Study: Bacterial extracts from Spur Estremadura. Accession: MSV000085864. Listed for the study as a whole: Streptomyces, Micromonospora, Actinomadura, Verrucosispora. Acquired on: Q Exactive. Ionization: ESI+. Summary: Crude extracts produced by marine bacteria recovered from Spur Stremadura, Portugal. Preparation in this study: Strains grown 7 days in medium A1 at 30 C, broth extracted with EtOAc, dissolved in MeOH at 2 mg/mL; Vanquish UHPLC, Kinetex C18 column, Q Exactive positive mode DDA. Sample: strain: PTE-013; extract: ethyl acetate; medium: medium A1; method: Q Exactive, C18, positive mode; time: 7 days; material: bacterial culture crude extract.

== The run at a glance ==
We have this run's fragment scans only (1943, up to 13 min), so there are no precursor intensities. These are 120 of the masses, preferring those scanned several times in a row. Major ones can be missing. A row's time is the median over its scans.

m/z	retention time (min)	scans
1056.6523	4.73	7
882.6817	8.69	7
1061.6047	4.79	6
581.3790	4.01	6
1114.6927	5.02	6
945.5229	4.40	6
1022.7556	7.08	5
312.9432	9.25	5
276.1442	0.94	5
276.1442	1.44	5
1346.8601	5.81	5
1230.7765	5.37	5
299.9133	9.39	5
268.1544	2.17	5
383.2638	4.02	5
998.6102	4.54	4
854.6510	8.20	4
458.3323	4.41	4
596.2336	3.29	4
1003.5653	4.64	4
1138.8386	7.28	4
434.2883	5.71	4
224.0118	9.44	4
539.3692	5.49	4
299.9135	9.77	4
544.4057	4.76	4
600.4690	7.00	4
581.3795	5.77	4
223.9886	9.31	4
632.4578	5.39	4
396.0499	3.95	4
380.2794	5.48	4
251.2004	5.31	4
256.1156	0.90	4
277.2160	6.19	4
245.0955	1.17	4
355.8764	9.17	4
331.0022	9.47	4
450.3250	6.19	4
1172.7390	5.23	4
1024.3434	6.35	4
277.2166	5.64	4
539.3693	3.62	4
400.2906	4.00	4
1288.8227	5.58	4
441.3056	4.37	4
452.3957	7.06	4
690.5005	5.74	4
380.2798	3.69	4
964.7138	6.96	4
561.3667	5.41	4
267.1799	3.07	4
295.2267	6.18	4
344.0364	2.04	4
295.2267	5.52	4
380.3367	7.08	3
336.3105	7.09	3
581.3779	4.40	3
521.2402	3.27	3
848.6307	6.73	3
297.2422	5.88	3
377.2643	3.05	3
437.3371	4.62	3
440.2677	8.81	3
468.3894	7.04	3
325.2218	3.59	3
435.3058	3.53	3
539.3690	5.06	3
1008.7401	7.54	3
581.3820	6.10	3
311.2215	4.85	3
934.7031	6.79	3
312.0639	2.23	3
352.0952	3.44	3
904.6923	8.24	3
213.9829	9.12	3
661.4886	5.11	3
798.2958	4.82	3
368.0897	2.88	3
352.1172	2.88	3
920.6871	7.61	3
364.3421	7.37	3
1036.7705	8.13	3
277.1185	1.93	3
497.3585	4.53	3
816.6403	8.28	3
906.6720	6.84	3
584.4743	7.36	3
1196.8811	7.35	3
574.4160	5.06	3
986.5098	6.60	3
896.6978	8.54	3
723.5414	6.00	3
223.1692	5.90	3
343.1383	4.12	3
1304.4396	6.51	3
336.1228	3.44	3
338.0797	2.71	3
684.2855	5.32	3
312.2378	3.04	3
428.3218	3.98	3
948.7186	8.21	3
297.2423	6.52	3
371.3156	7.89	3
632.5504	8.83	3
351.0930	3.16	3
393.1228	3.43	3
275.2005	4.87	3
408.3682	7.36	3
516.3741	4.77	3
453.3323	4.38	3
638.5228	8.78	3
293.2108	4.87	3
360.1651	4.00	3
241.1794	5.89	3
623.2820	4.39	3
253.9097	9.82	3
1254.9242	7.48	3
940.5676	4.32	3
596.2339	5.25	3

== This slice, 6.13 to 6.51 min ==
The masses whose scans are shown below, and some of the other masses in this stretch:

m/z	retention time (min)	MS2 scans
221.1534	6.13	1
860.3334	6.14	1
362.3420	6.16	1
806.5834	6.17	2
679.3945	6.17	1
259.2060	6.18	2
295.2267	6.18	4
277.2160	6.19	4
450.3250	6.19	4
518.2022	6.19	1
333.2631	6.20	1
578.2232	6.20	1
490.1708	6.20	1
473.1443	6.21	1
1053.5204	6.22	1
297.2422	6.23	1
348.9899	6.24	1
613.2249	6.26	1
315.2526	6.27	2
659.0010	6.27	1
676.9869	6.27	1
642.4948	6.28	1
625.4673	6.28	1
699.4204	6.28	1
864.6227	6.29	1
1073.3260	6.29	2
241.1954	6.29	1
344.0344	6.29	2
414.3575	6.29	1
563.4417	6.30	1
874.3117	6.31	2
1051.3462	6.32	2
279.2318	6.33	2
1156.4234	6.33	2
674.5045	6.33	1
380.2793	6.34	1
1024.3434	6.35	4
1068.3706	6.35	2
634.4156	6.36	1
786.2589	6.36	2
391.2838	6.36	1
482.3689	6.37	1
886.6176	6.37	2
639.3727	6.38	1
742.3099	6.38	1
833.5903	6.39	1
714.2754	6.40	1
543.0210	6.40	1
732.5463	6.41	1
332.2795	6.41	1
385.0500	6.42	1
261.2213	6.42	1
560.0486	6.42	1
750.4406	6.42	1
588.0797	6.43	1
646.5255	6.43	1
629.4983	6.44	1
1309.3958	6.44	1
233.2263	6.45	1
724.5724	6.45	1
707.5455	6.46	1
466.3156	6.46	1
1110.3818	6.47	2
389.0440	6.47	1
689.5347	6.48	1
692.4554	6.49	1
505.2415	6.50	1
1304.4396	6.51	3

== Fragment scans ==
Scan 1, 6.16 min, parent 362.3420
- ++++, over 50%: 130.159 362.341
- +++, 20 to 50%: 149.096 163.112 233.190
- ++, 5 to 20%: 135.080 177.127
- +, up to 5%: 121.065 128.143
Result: Ion C24H44NO+, likely [M+H]+ of C24H43NO; structure open.
Annotated peaks:
  362.341: C24H44NO+ (precursor)
  233.190: C16H25O+
  177.127: C12H17O+
  163.112: C11H15O+
  149.096: C10H13O+
  135.080: C9H11O+
  130.159: C8H20N+
  121.065: C8H9O+

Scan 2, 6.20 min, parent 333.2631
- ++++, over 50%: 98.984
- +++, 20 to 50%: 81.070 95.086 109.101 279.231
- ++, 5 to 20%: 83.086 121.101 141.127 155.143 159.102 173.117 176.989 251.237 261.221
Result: Tentative composition C18H37O5+.
Ranked candidates for C18H36O5 [M+H]+:
  Isophloionolic acid, O=C(O)CCCCCCCC(O)C(O)CCCCCCCCO (0.13)
  9,10,12-trihydroxyoctadecanoic acid, CCCCCCC(O)CC(O)C(O)CCCCCCCC(=O)O (0.05)
  something else (0.82)
Annotated peaks:
  279.231: C18H31O2+ (3 H2O lost)
  261.221: C18H29O+
  251.237: C17H31O+
  173.117: C9H17O3+
  159.102: C8H15O3+
  155.143: C10H19O+
  141.127: C9H17O+
  121.101: C9H13+
  109.101: C8H13+
  95.086: C7H11+
  83.086: C6H11+
  81.070: C6H9+

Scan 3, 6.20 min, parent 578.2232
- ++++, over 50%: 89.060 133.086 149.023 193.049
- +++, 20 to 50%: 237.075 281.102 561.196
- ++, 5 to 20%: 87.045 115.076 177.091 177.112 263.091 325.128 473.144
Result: Ion C28H36NO12+, likely [M+NH4]+ of C28H32O12; structure open. Likely class: Carboxylic acids and derivatives.
Annotated peaks:
  561.196: C28H33O12+ (NH3 lost)
  473.144: C24H25O10+
  325.128: C16H21O7+
  281.102: C14H17O6+
  263.091: C14H15O5+
  237.075: C12H13O5+
  193.049: C10H9O4+
  177.112: C8H17O4+
  177.091: C11H13O2+
  149.023: C8H5O3+
  133.086: C6H13O3+
  115.076: C6H11O2+
  89.060: C4H9O2+
  87.045: C4H7O2+

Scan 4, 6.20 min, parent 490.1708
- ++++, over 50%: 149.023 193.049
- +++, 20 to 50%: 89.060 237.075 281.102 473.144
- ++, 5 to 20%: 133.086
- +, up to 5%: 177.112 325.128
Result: Ion C24H28NO10+, likely [M+NH4]+ of C24H24O10; structure open. Likely class: Carboxylic acids and derivatives.
Annotated peaks:
  473.144: C24H25O10+ (NH3 lost)
  281.102: C14H17O6+
  237.075: C12H13O5+
  193.049: C10H9O4+
  149.023: C8H5O3+
  133.086: C6H13O3+
  89.060: C4H9O2+

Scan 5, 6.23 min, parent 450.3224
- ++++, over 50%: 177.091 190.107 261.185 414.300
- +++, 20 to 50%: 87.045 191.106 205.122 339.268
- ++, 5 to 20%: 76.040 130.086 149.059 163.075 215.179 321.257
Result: Ion formula C26H44NO5+; adduct and structure open.
Annotated peaks:
  414.300: C26H40NO3+ (2 H2O lost)
  339.268: C24H35O+
  321.257: C24H33+
  261.185: C17H25O2+
  215.179: C16H23+
  205.122: C13H17O2+
  191.106: C12H15O2+
  190.107: C8H16NO4+
  177.091: C11H13O2+
  163.075: C10H11O2+
  149.059: C9H9O2+
  130.086: C6H12NO2+
  87.045: C4H7O2+
  76.040: C2H6NO2+

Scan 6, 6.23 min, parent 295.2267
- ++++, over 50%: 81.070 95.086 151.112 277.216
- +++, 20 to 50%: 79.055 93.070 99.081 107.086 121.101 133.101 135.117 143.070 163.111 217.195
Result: Ion formula C18H31O3+; adduct and structure open.
Annotated peaks:
  277.216: C18H29O2+ (H2O lost)
  217.195: C16H25+ (C2H6O3 lost)
  163.111: C11H15O+
  151.112: C10H15O+
  143.070: C7H11O3+
  135.117: C10H15+
  133.101: C10H13+
  121.101: C9H13+
  107.086: C8H11+
  99.081: C6H11O+
  95.086: C7H11+
  93.070: C7H9+
  81.070: C6H9+
  79.055: C6H7+

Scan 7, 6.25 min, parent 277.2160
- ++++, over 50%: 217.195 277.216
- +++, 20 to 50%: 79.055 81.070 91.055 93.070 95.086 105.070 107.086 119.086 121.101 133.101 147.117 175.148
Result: Ion formula C18H29O2+; adduct and structure open. Likely class: Fatty Acyls.
Annotated peaks:
  277.216: C18H29O2+ (precursor)
  217.195: C16H25+ (C2H4O2 lost)
  175.148: C13H19+
  147.117: C11H15+
  133.101: C10H13+
  121.101: C9H13+
  119.086: C9H11+
  107.086: C8H11+
  105.070: C8H9+
  95.086: C7H11+
  93.070: C7H9+
  91.055: C7H7+
  81.070: C6H9+
  79.055: C6H7+

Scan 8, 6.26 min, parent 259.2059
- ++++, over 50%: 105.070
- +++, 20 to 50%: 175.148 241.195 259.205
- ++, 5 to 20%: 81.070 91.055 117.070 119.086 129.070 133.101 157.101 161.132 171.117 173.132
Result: Ion formula C18H27O+; adduct and structure open.
Annotated peaks:
  259.205: C18H27O+ (precursor)
  241.195: C18H25+ (H2O lost)
  175.148: C13H19+ (C5H8O lost)
  173.132: C13H17+ (C5H10O lost)
  171.117: C13H15+ (C5H12O lost)
  161.132: C12H17+ (C6H10O lost)
  157.101: C12H13+
  133.101: C10H13+
  129.070: C10H9+
  119.086: C9H11+
  117.070: C9H9+
  105.070: C8H9+
  91.055: C7H7+
  81.070: C6H9+

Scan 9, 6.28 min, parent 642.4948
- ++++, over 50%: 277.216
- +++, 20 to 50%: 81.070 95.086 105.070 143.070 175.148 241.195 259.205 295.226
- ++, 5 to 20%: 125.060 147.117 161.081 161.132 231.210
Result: Tentative composition C36H68NO8+. Another ion of the same compound would help confirm this.
Annotated peaks:
  295.226: C18H31O3+
  277.216: C18H29O2+
  259.205: C18H27O+
  241.195: C18H25+
  231.210: C17H27+
  175.148: C13H19+
  161.132: C12H17+
  161.081: C7H13O4+
  147.117: C11H15+
  143.070: C7H11O3+
  125.060: C7H9O2+
  105.070: C8H9+
  95.086: C7H11+
  81.070: C6H9+

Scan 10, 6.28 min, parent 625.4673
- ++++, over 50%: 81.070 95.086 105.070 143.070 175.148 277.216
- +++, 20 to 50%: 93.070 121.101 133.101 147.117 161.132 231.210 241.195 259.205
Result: Ion formula C36H65O8+; adduct and structure open.
Annotated peaks:
  277.216: C18H29O2+
  259.205: C18H27O+
  241.195: C18H25+
  231.210: C17H27+
  175.148: C13H19+
  161.132: C12H17+
  147.117: C11H15+
  143.070: C7H11O3+
  133.101: C10H13+
  121.101: C9H13+
  105.070: C8H9+
  95.086: C7H11+
  93.070: C7H9+
  81.070: C6H9+

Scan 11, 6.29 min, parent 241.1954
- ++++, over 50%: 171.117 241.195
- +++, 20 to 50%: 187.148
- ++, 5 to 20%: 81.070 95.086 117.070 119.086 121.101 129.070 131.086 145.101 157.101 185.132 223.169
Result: Ion formula C18H25+; adduct and structure open.
Annotated peaks:
  241.195: C18H25+ (precursor)
  187.148: C14H19+ (C4H6 lost)
  185.132: C14H17+ (C4H8 lost)
  171.117: C13H15+ (C5H10 lost)
  157.101: C12H13+ (C6H12 lost)
  145.101: C11H13+ (C7H12 lost)
  131.086: C10H11+
  129.070: C10H9+
  121.101: C9H13+
  119.086: C9H11+
  117.070: C9H9+
  95.086: C7H11+
  81.070: C6H9+

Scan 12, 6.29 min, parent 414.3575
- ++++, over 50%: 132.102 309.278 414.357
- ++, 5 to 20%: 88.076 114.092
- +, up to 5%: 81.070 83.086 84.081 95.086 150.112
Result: Ion formula C24H48NO4+; adduct and structure open. Likely class: Fatty Acyls.
Annotated peaks:
  414.357: C24H48NO4+ (precursor)
  309.278: C20H37O2+
  150.112: C6H16NO3+
  132.102: C6H14NO2+
  114.092: C6H12NO+
  88.076: C4H10NO+

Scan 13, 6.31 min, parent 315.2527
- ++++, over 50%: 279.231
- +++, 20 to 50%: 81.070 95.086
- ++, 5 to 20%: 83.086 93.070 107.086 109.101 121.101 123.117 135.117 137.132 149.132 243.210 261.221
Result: Ion C18H35O4+, likely [M+H]+ of C18H34O4; structure open.
Ranked candidates for C18H34O4 [M+H]+:
  18-hydroxy-(9,10)-epoxy-octadecanoate, O=C(O)CCCCCCCC1OC1CCCCCCCCO (0.10)
  something else (0.90)
Annotated peaks:
  279.231: C18H31O2+ (2 H2O lost)
  261.221: C18H29O+ (3 H2O lost)
  243.210: C18H27+
  149.132: C11H17+
  137.132: C10H17+
  135.117: C10H15+
  123.117: C9H15+
  121.101: C9H13+
  109.101: C8H13+
  107.086: C8H11+
  95.086: C7H11+
  93.070: C7H9+
  83.086: C6H11+
  81.070: C6H9+

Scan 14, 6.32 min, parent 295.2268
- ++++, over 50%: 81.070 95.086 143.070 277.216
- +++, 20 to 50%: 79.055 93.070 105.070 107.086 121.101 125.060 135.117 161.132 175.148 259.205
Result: Ion formula C18H31O3+; adduct and structure open.
Annotated peaks:
  277.216: C18H29O2+ (H2O lost)
  259.205: C18H27O+ (2 H2O lost)
  175.148: C13H19+
  161.132: C12H17+
  143.070: C7H11O3+
  135.117: C10H15+
  125.060: C7H9O2+
  121.101: C9H13+
  107.086: C8H11+
  105.070: C8H9+
  95.086: C7H11+
  93.070: C7H9+
  81.070: C6H9+
  79.055: C6H7+

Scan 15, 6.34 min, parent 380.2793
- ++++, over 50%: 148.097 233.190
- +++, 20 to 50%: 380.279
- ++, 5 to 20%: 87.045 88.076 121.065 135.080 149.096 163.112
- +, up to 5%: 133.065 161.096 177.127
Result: Ion formula C22H38NO4+; adduct and structure open.
Annotated peaks:
  380.279: C22H38NO4+ (precursor)
  233.190: C16H25O+
  163.112: C11H15O+
  149.096: C10H13O+
  148.097: C6H14NO3+
  135.080: C9H11O+
  121.065: C8H9O+
  88.076: C4H10NO+
  87.045: C4H7O2+

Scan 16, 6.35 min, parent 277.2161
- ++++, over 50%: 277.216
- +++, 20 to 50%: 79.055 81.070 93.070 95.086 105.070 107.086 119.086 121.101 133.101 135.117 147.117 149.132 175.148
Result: Ion formula C18H29O2+; adduct and structure open.
Annotated peaks:
  277.216: C18H29O2+ (precursor)
  175.148: C13H19+
  149.132: C11H17+
  147.117: C11H15+
  135.117: C10H15+
  133.101: C10H13+
  121.101: C9H13+
  119.086: C9H11+
  107.086: C8H11+
  105.070: C8H9+
  95.086: C7H11+
  93.070: C7H9+
  81.070: C6H9+
  79.055: C6H7+

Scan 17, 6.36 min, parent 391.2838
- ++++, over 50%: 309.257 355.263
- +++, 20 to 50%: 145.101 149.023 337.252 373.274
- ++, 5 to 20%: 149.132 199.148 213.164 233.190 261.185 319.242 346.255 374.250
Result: C24H38O4, seen as [M+H]+. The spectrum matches 12-Ketolithocholic acid, CC(CCC(=O)O)C1CCC2C3CCC4CC(O)CCC4(C)C3CC(=O)C12C (MSI level 2).
Annotated peaks:
  373.274: C24H37O3+ (H2O lost)
  355.263: C24H35O2+ (2 H2O lost)
  337.252: C24H33O+ (3 H2O lost)
  319.242: C24H31+
  309.257: C23H33+
  261.185: C17H25O2+
  213.164: C16H21+
  199.148: C15H19+
  149.132: C11H17+
  145.101: C11H13+

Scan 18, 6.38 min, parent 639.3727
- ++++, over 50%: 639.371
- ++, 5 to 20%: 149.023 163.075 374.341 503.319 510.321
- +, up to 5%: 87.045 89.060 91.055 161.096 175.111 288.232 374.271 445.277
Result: Small ions: 91.055 C7H7+, 89.060 C4H9O2+, 87.045 C4H7O2+. No formula scored well. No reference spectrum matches.

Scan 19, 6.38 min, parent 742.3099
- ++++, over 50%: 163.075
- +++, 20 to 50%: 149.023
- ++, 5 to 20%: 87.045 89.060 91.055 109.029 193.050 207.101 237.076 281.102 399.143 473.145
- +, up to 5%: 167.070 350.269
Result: Small ions: 109.029 C6H5O2+, 91.055 C7H7+, 89.060 C4H9O2+, 87.045 C4H7O2+. Often a marker: 89.060 (polyethylene glycol unit); isomers are possible. No formula scored well. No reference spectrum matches.

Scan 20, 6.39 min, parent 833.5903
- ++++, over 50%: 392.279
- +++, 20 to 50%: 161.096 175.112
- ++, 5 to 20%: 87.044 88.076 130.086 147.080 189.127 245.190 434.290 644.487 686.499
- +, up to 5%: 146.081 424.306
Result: Small ions: 130.086 C6H12NO2+, 88.076 C4H10NO+, 87.044 C4H7O2+. No formula scored well. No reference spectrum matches.

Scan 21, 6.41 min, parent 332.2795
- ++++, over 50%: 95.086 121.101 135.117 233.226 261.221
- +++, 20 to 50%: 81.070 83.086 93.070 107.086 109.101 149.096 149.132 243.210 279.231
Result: Ion C18H38NO4+, likely [M+NH4]+ of C18H34O4; structure open.
Annotated peaks:
  279.231: C18H31O2+ (2 H2O + NH3 lost)
  261.221: C18H29O+
  243.210: C18H27+
  233.226: C17H29+
  149.132: C11H17+
  149.096: C10H13O+
  135.117: C10H15+
  121.101: C9H13+
  109.101: C8H13+
  107.086: C8H11+
  95.086: C7H11+
  93.070: C7H9+
  83.086: C6H11+
  81.070: C6H9+

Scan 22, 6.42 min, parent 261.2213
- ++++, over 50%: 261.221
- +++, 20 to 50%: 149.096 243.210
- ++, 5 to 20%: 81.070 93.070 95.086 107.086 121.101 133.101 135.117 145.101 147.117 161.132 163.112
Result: Ion formula C18H29O+; adduct and structure open. Likely class: Fatty Acyls.
Annotated peaks:
  261.221: C18H29O+ (precursor)
  243.210: C18H27+ (H2O lost)
  163.112: C11H15O+ (C7H14 lost)
  161.132: C12H17+
  149.096: C10H13O+
  147.117: C11H15+
  145.101: C11H13+
  135.117: C10H15+
  133.101: C10H13+
  121.101: C9H13+
  107.086: C8H11+
  95.086: C7H11+
  93.070: C7H9+
  81.070: C6H9+

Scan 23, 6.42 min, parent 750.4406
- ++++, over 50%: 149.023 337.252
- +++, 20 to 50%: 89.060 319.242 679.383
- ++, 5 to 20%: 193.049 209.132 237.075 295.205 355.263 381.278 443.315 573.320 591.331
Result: Small ions: 89.060 C4H9O2+. Often a marker: 89.060 (polyethylene glycol unit); isomers are possible. No formula scored well. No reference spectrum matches.

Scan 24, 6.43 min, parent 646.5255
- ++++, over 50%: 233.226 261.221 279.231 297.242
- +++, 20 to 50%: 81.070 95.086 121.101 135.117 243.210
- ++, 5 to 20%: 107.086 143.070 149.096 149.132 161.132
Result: Comes out with scan 21, and the two masses fit one molecule, C18H34O4, as [M+NH4]+ there and [2M+NH4]+ here. That would make the ion C36H72NO8+.
Annotated peaks:
  297.242: C18H33O3+
  279.231: C18H31O2+
  261.221: C18H29O+
  243.210: C18H27+
  233.226: C17H29+
  161.132: C12H17+
  149.132: C11H17+
  149.096: C10H13O+
  143.070: C7H11O3+
  135.117: C10H15+
  121.101: C9H13+
  107.086: C8H11+
  95.086: C7H11+
  81.070: C6H9+

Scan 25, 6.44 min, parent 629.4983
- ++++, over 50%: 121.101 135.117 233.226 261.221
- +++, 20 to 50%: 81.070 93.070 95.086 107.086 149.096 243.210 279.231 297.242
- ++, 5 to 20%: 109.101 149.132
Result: Elutes with scan 21, and together they fit one molecule, C18H34O4, as [M+NH4]+ there and [2M+H]+ here. That would make the ion C36H69O8+.
Annotated peaks:
  297.242: C18H33O3+
  279.231: C18H31O2+
  261.221: C18H29O+
  243.210: C18H27+
  233.226: C17H29+
  149.132: C11H17+
  149.096: C10H13O+
  135.117: C10H15+
  121.101: C9H13+
  109.101: C8H13+
  107.086: C8H11+
  95.086: C7H11+
  93.070: C7H9+
  81.070: C6H9+

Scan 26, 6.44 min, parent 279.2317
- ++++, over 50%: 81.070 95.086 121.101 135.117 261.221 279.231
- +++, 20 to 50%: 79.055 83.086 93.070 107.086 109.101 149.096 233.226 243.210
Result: Appears at about the same time as scan 13, and together they fit one molecule, C18H34O4, as [M+H]+ there and [M+H-2H2O]+ here. The ion is then C18H31O2+.
Annotated peaks:
  279.231: C18H31O2+ (precursor)
  261.221: C18H29O+ (H2O lost)
  243.210: C18H27+ (2 H2O lost)
  233.226: C17H29+ (CH2O2 lost)
  149.096: C10H13O+
  135.117: C10H15+
  121.101: C9H13+
  109.101: C8H13+
  107.086: C8H11+
  95.086: C7H11+
  93.070: C7H9+
  83.086: C6H11+
  81.070: C6H9+
  79.055: C6H7+

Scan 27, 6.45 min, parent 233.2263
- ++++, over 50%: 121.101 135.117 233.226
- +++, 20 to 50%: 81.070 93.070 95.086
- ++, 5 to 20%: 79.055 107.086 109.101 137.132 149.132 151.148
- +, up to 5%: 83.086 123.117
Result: Ion formula C17H29+; adduct and structure open.
Annotated peaks:
  233.226: C17H29+ (precursor)
  151.148: C11H19+ (C6H10 lost)
  149.132: C11H17+ (C6H12 lost)
  137.132: C10H17+ (C7H12 lost)
  135.117: C10H15+ (C7H14 lost)
  121.101: C9H13+
  109.101: C8H13+
  107.086: C8H11+
  95.086: C7H11+
  93.070: C7H9+
  81.070: C6H9+
  79.055: C6H7+

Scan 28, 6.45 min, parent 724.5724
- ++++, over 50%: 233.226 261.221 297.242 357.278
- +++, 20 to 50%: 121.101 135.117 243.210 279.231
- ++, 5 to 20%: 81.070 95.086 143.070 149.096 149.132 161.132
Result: Tentative formulas, best first: C42H78NO8+ 0.85. The first would be C42H77NO8 as [M+H]+. Under C42H78NO8+: assigned ions: 357.278 C24H37O2+, 297.242 C18H33O3+, 279.231 C18H31O2+, 261.221 C18H29O+, 243.210 C18H27+, 233.226 C17H29+, 161.132 C12H17+, 149.132 C11H17+, 149.096 C10H13O+, 143.070 C7H11O3+, 135.117 C10H15+, 121.101 C9H13+, 95.086 C7H11+, 81.070 C6H9+. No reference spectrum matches.

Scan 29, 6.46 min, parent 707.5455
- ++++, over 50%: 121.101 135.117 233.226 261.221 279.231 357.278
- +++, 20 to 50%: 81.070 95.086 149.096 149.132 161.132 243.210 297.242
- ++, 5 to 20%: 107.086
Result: Tentative composition C42H75O8+.
Annotated peaks:
  357.278: C24H37O2+
  297.242: C18H33O3+
  279.231: C18H31O2+
  261.221: C18H29O+
  243.210: C18H27+
  233.226: C17H29+
  161.132: C12H17+
  149.132: C11H17+
  149.096: C10H13O+
  135.117: C10H15+
  121.101: C9H13+
  107.086: C8H11+
  95.086: C7H11+
  81.070: C6H9+

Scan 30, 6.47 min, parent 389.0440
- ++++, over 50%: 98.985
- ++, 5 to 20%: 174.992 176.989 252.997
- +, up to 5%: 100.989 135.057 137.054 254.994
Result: Tentative composition C14H15N4NaO4PS+.

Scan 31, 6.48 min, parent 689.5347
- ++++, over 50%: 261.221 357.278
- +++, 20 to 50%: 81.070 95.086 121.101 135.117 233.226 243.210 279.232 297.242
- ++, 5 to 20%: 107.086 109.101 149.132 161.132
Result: Tentative formulas, best first: C42H73O7+ 0.87. The first would be C42H72O7 as [M+H]+. Under C42H73O7+: fragments: 357.278 C24H37O2+, 297.242 C18H33O3+, 279.232 C18H31O2+, 261.221 C18H29O+, 243.210 C18H27+, 233.226 C17H29+, 161.132 C12H17+, 149.132 C11H17+, 135.117 C10H15+, 121.101 C9H13+, 109.101 C8H13+, 107.086 C8H11+, 95.086 C7H11+, 81.070 C6H9+. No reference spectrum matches.

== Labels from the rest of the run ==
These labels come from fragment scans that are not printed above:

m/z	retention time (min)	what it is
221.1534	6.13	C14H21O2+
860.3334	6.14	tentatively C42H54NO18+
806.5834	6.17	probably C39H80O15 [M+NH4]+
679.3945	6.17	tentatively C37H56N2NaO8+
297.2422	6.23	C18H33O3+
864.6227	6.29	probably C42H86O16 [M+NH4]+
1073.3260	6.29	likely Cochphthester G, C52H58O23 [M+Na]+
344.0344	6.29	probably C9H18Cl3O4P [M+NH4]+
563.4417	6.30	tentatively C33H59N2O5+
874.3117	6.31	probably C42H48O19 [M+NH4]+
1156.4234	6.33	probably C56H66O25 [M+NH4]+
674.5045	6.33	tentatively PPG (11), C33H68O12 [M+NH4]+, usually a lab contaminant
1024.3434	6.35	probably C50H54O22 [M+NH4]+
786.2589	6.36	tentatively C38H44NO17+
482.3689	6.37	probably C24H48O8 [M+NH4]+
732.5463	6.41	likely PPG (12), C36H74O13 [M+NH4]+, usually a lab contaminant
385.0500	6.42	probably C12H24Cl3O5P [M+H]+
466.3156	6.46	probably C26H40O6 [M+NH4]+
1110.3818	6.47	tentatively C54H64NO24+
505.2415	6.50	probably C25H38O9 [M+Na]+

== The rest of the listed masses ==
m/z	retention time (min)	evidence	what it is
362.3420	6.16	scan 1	probably C24H43NO [M+H]+
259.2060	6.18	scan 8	C18H27O+
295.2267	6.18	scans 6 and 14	C18H31O3+
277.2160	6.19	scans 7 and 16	C18H29O2+
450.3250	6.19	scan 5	C26H44NO5+
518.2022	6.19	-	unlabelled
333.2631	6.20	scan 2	tentatively C18H37O5+
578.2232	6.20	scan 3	probably C28H32O12 [M+NH4]+
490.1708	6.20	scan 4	probably C24H24O10 [M+NH4]+
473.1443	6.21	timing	probably [M+H]+ of the molecule that gives 490.1708 (C24H24O10)
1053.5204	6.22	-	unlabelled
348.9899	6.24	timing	probably [M+Na]+ of the molecule that gives 344.0344 (C9H18Cl3O4P)
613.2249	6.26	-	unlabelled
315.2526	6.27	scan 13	probably C18H34O4 [M+H]+
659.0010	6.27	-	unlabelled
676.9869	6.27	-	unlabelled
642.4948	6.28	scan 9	tentatively C36H68NO8+
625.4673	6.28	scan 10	C36H65O8+
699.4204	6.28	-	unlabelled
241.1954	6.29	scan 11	C18H25+
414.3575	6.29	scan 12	C24H48NO4+
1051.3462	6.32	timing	probably [M+H]+ of the molecule that gives 1073.3260 (likely Cochphthester G)
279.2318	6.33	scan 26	C18H31O2+
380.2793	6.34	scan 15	C22H38NO4+
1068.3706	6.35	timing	probably [M+NH4]+ of the molecule that gives 1073.3260 (likely Cochphthester G)
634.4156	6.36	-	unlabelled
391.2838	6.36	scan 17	putatively 12-Ketolithocholic acid, C24H38O4 [M+H]+
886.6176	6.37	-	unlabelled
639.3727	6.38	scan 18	unlabelled
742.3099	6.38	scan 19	unlabelled
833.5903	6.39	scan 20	unlabelled
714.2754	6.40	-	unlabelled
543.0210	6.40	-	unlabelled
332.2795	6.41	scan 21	probably C18H34O4 [M+NH4]+
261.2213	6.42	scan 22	C18H29O+
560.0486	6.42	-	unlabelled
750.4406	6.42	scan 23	unlabelled
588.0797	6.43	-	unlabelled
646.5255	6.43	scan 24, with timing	probably [2M+NH4]+ of the molecule that gives 332.2795 (C18H34O4)
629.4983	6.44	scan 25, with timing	probably [2M+H]+ of the molecule that gives 332.2795 (C18H34O4)
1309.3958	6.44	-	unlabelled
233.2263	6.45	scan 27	C17H29+
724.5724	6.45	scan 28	unlabelled
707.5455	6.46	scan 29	tentatively C42H75O8+
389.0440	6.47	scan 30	tentatively C14H15N4NaO4PS+
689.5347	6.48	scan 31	unlabelled
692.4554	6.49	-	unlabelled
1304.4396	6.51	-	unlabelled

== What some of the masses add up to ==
- At 6.20 min, 2 masses probably come from one molecule, C24H24O10: 490.1708 [M+NH4]+ and 473.1443 [M+H]+.
- At 6.29 min, 3 masses probably come from one molecule, likely Cochphthester G (C52H58O23): 1073.3260 [M+Na]+, 1051.3462 [M+H]+ and 1068.3706 [M+NH4]+.
- At 6.29 min, 2 masses probably come from one molecule, C9H18Cl3O4P: 344.0344 [M+NH4]+ and 348.9899 [M+Na]+.
- At 6.41 min, 3 masses probably come from one molecule, C18H34O4: 332.2795 [M+NH4]+, 629.4983 [2M+H]+ and 646.5255 [2M+NH4]+.